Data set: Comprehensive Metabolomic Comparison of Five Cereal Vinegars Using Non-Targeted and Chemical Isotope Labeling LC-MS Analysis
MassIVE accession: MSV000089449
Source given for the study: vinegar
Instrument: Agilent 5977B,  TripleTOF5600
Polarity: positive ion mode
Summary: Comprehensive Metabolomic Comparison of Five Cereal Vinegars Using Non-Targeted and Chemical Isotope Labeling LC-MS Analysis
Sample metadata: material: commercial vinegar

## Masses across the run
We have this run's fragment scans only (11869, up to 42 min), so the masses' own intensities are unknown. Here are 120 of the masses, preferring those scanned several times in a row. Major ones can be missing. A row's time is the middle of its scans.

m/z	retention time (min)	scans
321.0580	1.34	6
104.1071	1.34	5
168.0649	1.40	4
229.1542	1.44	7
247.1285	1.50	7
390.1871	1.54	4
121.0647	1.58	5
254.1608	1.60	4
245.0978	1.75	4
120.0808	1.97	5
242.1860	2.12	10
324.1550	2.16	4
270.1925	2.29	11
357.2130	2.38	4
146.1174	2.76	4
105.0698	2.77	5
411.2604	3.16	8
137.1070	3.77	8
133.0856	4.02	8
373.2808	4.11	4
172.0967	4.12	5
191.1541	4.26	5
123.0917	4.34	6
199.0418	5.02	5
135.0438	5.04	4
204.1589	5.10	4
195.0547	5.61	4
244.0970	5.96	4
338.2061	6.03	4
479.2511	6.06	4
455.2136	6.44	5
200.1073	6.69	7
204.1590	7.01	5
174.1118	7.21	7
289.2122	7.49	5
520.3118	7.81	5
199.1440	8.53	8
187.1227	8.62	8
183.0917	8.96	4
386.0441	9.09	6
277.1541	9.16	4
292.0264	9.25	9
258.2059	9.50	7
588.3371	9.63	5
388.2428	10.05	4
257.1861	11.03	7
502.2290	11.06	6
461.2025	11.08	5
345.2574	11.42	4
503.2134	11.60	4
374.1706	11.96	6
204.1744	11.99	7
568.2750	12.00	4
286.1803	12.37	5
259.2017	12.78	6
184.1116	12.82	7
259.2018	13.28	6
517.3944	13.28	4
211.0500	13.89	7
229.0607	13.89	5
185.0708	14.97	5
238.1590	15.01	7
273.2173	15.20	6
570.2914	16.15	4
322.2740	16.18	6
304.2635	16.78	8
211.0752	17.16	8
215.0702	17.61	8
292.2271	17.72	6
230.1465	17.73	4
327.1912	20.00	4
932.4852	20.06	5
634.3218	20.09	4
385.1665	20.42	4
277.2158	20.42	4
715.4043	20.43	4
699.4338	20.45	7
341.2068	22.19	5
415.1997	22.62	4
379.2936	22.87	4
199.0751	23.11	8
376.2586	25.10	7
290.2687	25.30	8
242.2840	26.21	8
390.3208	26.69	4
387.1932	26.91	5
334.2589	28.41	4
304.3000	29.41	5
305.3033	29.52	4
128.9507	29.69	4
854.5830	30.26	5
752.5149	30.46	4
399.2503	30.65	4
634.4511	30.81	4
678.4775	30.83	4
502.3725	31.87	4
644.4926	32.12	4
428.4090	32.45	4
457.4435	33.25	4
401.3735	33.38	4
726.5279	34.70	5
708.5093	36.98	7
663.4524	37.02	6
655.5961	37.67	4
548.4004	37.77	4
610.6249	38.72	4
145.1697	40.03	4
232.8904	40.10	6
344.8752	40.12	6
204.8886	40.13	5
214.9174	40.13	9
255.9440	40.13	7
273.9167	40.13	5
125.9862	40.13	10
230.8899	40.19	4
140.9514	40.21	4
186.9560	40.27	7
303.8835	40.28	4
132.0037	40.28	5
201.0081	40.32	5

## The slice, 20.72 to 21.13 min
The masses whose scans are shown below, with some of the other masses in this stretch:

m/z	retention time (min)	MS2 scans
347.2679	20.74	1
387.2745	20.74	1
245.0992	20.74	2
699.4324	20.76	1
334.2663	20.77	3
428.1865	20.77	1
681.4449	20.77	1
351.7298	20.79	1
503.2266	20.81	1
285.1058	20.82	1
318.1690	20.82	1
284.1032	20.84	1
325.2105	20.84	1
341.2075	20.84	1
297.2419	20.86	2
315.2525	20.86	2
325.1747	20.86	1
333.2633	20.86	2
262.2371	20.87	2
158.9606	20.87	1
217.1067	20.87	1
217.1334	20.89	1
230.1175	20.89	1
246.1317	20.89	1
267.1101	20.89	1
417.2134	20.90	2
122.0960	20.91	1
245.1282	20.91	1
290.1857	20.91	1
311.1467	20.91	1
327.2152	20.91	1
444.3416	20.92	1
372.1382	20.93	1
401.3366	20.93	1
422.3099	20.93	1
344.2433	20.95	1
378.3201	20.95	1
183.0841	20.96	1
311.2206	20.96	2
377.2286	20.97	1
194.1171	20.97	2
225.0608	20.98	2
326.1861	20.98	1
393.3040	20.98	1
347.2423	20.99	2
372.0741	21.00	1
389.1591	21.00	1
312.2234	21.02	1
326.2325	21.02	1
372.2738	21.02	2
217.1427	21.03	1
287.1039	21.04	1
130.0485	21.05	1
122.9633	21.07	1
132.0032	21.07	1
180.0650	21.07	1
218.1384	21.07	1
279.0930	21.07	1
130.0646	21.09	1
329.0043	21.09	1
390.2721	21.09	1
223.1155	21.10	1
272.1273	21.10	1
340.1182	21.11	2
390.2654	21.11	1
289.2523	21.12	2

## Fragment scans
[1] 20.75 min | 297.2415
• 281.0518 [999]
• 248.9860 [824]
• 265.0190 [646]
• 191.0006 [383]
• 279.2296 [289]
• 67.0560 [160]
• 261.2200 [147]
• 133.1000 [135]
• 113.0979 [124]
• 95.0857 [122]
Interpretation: Tentative composition C18H33O3+. The call may need more than this one scan. Some main peaks are unassigned, so the spectrum may be mixed.

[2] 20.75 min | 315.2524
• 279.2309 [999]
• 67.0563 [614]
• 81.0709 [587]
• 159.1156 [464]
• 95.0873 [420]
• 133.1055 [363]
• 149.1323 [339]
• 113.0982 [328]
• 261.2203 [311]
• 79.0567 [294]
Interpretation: Composition C18H35O4+; not identified further. A better scan would help confirm this.

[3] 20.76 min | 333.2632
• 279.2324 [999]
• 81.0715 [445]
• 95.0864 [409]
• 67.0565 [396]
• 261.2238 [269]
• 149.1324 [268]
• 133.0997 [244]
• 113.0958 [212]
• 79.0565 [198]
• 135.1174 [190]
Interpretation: Tentative composition C18H37O5+. This ion alone may not settle the call. (p = 0.64).
Assigned peaks: m/z 95.0864 C7H11+; m/z 113.0958 C7H13O+; m/z 135.1174 C10H15+; m/z 149.1324 C11H17+; m/z 279.2324 C18H31O2+ (3 H2O lost)

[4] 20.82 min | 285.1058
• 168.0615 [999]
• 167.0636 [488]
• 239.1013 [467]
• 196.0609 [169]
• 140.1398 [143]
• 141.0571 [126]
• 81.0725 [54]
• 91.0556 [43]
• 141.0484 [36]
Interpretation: Composition C15H14N3O3+; not identified further. What was isolated is the M+1 isotope of that ion.

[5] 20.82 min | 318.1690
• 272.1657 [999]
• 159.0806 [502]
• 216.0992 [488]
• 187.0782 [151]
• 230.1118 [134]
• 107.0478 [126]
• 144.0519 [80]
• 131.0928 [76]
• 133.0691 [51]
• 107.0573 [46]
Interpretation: Composition C18H24NO4+; not identified further. (p = 0.99).
Assigned peaks: m/z 159.0806 C11H11O+; m/z 272.1657 C17H22NO2+ (CH2O2 lost)

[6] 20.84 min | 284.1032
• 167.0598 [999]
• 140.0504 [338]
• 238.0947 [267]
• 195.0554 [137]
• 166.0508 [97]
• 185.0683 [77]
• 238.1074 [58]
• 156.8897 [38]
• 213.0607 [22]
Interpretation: Tentatively 2-(9H-pyrido[3,4-b]indole-3-carbonylamino)propanoic acid, CC(NC(=O)c1cc2c(cn1)[nH]c1ccccc12)C(=O)O (C15H13N3O3, [M+H]+). (p = 0.63).
Assigned peaks: m/z 140.0504 C10H6N+; m/z 166.0508 C8H8NO3+; m/z 167.0598 C11H7N2+; m/z 195.0554 C12H7N2O+ (C3H7NO2 lost)
Candidates for C15H13N3O3 [M+H]+, with the chance of each: 2-(9H-pyrido[3,4-b]indole-3-carbonylamino)propanoic acid, CC(NC(=O)c1cc2c(cn1)[nH]c1ccccc12)C(=O)O 0.63; CC(NC(=O)c1nccc2c1[nH]c1ccccc12)C(=O)O (in silico) 0.05; not listed 0.32

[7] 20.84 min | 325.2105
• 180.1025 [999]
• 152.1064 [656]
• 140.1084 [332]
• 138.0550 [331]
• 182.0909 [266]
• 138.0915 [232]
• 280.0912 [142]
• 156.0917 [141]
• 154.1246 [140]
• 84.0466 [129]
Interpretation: Fragments with one fitting formula: 140.1084 C8H14NO+. Formula candidates: C17H29N2O4+, score 0.17. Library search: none.

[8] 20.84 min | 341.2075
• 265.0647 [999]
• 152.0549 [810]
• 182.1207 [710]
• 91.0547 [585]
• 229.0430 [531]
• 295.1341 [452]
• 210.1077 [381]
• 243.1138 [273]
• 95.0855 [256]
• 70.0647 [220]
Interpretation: Fragments with one fitting formula: 95.0855 C7H11+, 91.0547 C7H7+, 70.0647 C4H8N+. Formula: undetermined. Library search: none.

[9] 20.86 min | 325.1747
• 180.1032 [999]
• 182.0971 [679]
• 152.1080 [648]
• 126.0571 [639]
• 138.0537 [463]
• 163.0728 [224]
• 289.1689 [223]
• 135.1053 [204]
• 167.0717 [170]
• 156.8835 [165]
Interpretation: Fragments with one fitting formula: 152.1080 C9H14NO+. Formula: undetermined. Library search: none.

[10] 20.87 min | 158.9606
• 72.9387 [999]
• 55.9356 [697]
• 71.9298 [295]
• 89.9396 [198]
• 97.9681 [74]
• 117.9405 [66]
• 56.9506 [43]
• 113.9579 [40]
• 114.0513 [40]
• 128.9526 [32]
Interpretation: Likely inorganic or metal-containing ion. (p = 0.80)

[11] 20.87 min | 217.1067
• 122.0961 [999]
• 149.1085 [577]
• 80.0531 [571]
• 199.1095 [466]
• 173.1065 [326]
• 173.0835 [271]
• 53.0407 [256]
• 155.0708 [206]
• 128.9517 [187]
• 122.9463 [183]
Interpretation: Tentative composition C10H17O5+. The call may need more than this one scan. Some main peaks are unassigned, so the spectrum may be mixed.

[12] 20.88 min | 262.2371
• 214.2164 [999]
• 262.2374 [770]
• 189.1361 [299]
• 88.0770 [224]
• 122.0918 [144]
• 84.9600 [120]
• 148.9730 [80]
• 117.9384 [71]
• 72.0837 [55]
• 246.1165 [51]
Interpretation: C14H32NO3+; most likely C14H31NO3 as [M+H]+. No structure assigned. A better scan would help confirm this. (p = 0.74).
Assigned peaks: m/z 88.0770 C4H10NO+; m/z 214.2164 C13H28NO+ (CH4O2 lost); m/z 262.2374 C14H32NO3+ (precursor)
Candidates for C14H31NO3 [M+H]+, with the chance of each: N,N-bis(2-hydroxyethyl)decan-1-amine oxide, CCCCCCCCCC[N+]([O-])(CCO)CCO 0.28; not listed 0.72

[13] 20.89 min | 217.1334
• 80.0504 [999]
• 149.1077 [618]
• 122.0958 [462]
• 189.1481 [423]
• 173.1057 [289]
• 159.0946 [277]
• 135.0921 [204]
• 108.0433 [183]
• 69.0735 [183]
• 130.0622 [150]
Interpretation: Formula candidates: C13H17N2O+, score 0.67. If right, neutral C13H16N2O, [M+H]+. Assuming C13H17N2O+: peaks explained: 149.1077 C9H13N2+, 135.0921 C8H11N2+, 122.0958 C8H12N+, 108.0433 C6H6NO+, 80.0504 C5H6N+. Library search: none.

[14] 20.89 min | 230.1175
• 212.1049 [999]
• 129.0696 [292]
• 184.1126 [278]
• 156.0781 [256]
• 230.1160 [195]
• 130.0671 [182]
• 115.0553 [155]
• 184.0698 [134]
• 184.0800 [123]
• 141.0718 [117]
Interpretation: Tentative composition C14H16NO2+. The call may need more than this one scan.

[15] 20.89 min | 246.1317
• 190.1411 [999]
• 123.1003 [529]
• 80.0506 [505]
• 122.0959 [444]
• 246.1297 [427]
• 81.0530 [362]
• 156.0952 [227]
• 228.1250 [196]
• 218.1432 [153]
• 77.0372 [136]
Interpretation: Composition C14H17N2O2+; not identified further. What was isolated is the M+1 isotope of that ion.

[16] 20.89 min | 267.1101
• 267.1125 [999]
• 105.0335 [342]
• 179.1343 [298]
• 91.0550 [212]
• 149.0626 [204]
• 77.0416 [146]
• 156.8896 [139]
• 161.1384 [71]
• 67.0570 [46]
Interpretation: Composition C14H16N2NaO2+; not identified further. This ion alone may not settle the call.

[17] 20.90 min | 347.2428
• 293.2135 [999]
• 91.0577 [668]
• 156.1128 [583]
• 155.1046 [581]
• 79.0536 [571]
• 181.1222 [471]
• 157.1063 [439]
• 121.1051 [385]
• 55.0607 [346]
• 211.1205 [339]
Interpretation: Precursor loses 3 H2O to 293.2135. Formula: undetermined. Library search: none.

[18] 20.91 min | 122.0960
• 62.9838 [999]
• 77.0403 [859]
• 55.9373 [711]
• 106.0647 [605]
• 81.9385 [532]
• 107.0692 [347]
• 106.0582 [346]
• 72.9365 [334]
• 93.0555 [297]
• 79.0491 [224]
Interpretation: C8H12N+; most likely C8H11N as [M+H]+. No structure assigned. Some main peaks are unassigned, so the spectrum may be mixed.

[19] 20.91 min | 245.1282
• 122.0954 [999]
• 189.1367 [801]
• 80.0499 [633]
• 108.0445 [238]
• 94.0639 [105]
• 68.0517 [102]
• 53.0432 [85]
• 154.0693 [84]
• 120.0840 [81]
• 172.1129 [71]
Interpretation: C14H17N2O2+; most likely C14H16N2O2 as [M+H]+. No structure assigned. (p = 0.85).
Assigned peaks: m/z 80.0499 C5H6N+; m/z 94.0639 C6H8N+; m/z 108.0445 C6H6NO+; m/z 122.0954 C8H12N+; m/z 172.1129 C12H14N+ (C2H3NO2 lost)

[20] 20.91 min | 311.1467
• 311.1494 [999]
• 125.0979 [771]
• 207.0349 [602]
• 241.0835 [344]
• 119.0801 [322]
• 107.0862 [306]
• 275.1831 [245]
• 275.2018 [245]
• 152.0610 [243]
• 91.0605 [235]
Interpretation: Tentative composition C14H24NaO6+. The call may need more than this one scan. Some main peaks are unassigned, so the spectrum may be mixed.

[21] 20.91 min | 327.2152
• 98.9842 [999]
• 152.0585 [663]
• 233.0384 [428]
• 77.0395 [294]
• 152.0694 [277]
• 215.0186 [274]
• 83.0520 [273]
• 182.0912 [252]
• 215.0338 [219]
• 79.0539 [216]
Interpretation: Tentative composition C18H31O5+. The call may need more than this one scan. Some main peaks are unassigned, so the spectrum may be mixed.

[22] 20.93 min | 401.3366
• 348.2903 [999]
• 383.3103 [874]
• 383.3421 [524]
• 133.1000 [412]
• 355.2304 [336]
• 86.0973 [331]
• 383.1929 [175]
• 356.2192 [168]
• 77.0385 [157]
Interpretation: Fragments with one fitting formula: 86.0973 C5H12N+, 77.0385 C6H5+. Formula: undetermined. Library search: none.

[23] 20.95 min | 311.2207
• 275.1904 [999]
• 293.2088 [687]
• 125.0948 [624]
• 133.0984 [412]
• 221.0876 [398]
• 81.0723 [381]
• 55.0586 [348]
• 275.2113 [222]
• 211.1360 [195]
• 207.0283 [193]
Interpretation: Formula: undetermined. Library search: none.

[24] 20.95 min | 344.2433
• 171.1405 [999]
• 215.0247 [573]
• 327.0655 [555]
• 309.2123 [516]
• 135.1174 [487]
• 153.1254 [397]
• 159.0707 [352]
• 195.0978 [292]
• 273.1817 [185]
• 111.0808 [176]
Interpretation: Tentative composition C18H34NO5+. This ion alone may not settle the call. Some main peaks are unassigned, so the spectrum may be mixed.

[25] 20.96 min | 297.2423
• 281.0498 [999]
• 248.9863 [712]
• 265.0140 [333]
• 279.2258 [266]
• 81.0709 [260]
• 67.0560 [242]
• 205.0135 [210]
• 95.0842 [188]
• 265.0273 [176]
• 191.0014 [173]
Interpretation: Tentative composition C18H33O3+. The call may need more than this one scan. Some main peaks are unassigned, so the spectrum may be mixed.

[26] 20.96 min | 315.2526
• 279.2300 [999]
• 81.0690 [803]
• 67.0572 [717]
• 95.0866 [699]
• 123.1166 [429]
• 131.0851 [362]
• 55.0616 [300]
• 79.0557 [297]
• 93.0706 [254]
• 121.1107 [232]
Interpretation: Composition C18H35O4+; not identified further. A better scan would help confirm this. (p = 0.94).
Assigned peaks: m/z 81.0690 C6H9+; m/z 93.0706 C7H9+; m/z 95.0866 C7H11+; m/z 123.1166 C9H15+; m/z 131.0851 C10H11+; m/z 279.2300 C18H31O2+ (2 H2O lost)

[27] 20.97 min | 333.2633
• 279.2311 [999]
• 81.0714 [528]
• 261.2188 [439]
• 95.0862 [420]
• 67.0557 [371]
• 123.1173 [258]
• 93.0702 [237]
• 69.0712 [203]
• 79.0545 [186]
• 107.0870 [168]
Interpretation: Precursor loses 3 H2O to 279.2311. Fragments with one fitting formula: 123.1173 C9H15+, 95.0862 C7H11+, 93.0702 C7H9+, 79.0545 C6H7+, 69.0712 C5H9+. Formula: undetermined. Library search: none.

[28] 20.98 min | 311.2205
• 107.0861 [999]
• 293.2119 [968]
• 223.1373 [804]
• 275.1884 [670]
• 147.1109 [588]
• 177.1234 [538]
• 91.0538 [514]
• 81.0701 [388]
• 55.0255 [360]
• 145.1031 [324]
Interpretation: C18H31O4+; most likely C18H30O4 as [M+H]+. No structure assigned. Some main peaks are unassigned, so the spectrum may be mixed.

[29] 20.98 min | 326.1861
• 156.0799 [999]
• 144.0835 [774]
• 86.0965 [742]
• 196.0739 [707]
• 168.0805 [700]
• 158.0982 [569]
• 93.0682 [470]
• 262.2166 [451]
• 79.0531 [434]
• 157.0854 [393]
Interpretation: Tentative composition C19H24N3O2+.

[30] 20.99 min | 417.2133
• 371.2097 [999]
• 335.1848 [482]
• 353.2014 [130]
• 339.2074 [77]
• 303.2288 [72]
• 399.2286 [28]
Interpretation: Precursor loses CH2O2 to 371.2097. Formula candidates: C19H34N2O6P+, score 0.20. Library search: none.

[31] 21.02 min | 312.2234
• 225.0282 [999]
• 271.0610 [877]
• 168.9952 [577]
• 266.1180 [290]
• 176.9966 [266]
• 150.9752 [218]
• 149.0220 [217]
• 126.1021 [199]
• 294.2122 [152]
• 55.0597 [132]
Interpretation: Tentative composition C18H31O4+. What was isolated is the M+1 isotope of that ion.

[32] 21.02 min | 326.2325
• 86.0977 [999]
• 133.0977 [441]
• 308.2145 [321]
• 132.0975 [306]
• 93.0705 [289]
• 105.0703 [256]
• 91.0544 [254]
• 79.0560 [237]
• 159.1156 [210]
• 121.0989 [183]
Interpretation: C18H32NO4+; most likely C18H31NO4 as [M+H]+. No structure assigned. Some main peaks are unassigned, so the spectrum may be mixed.

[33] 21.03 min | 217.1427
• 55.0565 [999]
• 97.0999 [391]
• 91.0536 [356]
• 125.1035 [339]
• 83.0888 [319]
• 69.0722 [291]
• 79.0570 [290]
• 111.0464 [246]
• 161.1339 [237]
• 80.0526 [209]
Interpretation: C11H21O4+; most likely C11H20O4 as [M+H]+. No structure assigned. Some main peaks are unassigned, so the spectrum may be mixed.

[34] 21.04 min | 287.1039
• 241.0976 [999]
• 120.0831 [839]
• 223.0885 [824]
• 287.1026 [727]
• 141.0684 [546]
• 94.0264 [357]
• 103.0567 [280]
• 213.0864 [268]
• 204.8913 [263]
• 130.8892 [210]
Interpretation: Precursor loses CH2O2 to 241.0976, CH2O2 + H2O to 223.0885. Formula: undetermined. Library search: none.

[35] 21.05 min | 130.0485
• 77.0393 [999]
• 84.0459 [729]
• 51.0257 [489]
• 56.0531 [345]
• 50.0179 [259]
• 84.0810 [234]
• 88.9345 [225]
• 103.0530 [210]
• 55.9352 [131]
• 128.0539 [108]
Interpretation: Composition C5H8NO3+; not identified further. Some main peaks are unassigned, so the spectrum may be mixed.

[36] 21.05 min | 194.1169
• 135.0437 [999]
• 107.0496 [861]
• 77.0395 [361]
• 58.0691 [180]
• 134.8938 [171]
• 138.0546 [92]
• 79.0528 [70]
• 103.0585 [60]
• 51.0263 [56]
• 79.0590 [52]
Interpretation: Composition C11H16NO2+; not identified further. (p = 1.00).
Assigned peaks: m/z 77.0395 C6H5+; m/z 107.0496 C7H7O+ (C4H9NO lost); m/z 135.0437 C8H7O2+ (C3H9N lost); m/z 138.0546 C7H8NO2+ (C4H8 lost)

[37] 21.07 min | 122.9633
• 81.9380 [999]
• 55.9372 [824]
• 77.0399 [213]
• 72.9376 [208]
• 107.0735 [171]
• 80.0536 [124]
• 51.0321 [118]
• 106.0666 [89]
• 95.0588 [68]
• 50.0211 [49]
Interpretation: Likely inorganic or metal-containing ion. (p = 0.80)

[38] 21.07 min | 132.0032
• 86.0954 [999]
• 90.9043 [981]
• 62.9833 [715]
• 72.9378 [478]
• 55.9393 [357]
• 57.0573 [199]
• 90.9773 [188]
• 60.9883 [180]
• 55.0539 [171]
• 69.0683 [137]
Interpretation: Likely inorganic or metal-containing ion. (p = 0.80)

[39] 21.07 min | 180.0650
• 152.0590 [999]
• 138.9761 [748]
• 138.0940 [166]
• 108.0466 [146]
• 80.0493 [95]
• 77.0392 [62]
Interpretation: Fragments with one fitting formula: 80.0493 C5H6N+, 77.0392 C6H5+. Formula: undetermined. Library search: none.

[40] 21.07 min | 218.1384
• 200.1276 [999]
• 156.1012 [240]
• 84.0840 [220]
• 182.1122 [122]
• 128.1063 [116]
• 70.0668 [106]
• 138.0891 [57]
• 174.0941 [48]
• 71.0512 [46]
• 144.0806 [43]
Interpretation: Precursor loses H2O to 200.1276. Formula candidates: C10H20NO4+, score 0.95. If right, neutral C10H19NO4, [M+H]+. Assuming C10H20NO4+: fragment formulas: 200.1276 C10H18NO3+, 156.1012 C8H14NO2+, 128.1063 C7H14NO+. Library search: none.

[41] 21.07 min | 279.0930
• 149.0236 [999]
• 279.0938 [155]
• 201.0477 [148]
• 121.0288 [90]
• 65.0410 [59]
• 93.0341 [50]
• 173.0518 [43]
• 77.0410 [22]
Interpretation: Composition C18H16OP+; not identified further. Some main peaks are unassigned, so the spectrum may be mixed.

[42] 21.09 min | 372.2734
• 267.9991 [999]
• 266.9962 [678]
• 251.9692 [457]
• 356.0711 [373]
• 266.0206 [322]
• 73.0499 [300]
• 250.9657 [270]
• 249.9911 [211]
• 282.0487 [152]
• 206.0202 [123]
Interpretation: Tentative composition C20H38NO5+. This ion alone may not settle the call. Some main peaks are unassigned, so the spectrum may be mixed.

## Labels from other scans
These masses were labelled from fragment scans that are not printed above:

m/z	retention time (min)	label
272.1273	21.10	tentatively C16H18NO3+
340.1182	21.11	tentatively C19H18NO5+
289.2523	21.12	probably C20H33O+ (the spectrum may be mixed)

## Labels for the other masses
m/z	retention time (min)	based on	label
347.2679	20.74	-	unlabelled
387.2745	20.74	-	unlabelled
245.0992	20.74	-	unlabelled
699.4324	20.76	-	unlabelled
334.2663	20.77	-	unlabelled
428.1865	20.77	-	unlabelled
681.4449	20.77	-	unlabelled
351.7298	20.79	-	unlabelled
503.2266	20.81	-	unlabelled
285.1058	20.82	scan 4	perhaps an isotope peak of C15H14N3O3+
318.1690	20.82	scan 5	C18H24NO4+
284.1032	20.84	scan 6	tentatively 2-(9H-pyrido[3,4-b]indole-3-carbonylamino)propanoic acid, C15H13N3O3 [M+H]+
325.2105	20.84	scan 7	unlabelled
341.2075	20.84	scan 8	unlabelled
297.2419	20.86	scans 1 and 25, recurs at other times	tentatively C18H33O3+ (the spectrum may be mixed) (perhaps background, or a peak's tail)
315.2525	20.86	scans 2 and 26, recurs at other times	probably C18H35O4+ (perhaps background, or a peak's tail)
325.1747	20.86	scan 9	unlabelled
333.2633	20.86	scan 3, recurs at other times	tentatively C18H37O5+ (perhaps background, or a peak's tail)
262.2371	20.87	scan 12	probably C14H31NO3 [M+H]+
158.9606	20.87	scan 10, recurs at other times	probably an inorganic or metal-containing ion (perhaps background, or a peak's tail)
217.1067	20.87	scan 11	tentatively C10H17O5+ (the spectrum may be mixed)
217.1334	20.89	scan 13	unlabelled
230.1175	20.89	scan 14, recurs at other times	tentatively C14H16NO2+ (perhaps background, or a peak's tail)
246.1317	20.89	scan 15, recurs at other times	perhaps an isotope peak of C14H17N2O2+ (perhaps background, or a peak's tail)
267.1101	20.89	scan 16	probably C14H16N2NaO2+
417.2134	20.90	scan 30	unlabelled
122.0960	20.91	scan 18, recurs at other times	probably C8H11N [M+H]+ (the spectrum may be mixed) (perhaps background, or a peak's tail)
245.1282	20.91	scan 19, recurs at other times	probably C14H16N2O2 [M+H]+ (perhaps background, or a peak's tail)
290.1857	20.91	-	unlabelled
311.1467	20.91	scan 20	tentatively C14H24NaO6+ (the spectrum may be mixed)
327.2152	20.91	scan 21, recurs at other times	tentatively C18H31O5+ (the spectrum may be mixed) (perhaps background, or a peak's tail)
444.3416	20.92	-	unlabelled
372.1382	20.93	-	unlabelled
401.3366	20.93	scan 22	unlabelled
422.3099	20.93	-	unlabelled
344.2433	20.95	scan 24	tentatively C18H34NO5+ (the spectrum may be mixed)
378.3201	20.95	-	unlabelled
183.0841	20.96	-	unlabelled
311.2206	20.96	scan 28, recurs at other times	probably C18H30O4 [M+H]+ (the spectrum may be mixed) (perhaps background, or a peak's tail)
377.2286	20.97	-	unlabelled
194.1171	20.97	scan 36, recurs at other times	C11H16NO2+ (perhaps background, or a peak's tail)
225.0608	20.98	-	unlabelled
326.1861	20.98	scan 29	tentatively C19H24N3O2+
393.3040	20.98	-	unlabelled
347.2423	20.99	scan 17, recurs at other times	unlabelled (perhaps background, or a peak's tail)
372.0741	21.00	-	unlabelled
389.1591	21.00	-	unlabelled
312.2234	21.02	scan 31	perhaps an isotope peak of C18H31O4+
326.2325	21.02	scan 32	probably C18H31NO4 [M+H]+ (the spectrum may be mixed)
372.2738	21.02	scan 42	tentatively C20H38NO5+ (the spectrum may be mixed)
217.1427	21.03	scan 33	probably C11H20O4 [M+H]+ (the spectrum may be mixed)
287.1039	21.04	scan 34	unlabelled
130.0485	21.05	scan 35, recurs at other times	probably C5H8NO3+ (the spectrum may be mixed) (perhaps background, or a peak's tail)
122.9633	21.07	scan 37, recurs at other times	probably an inorganic or metal-containing ion (perhaps background, or a peak's tail)
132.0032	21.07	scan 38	probably an inorganic or metal-containing ion
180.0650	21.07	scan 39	unlabelled
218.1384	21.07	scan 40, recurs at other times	unlabelled (perhaps background, or a peak's tail)
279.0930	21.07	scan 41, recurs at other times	probably C18H16OP+ (the spectrum may be mixed) (perhaps background, or a peak's tail)
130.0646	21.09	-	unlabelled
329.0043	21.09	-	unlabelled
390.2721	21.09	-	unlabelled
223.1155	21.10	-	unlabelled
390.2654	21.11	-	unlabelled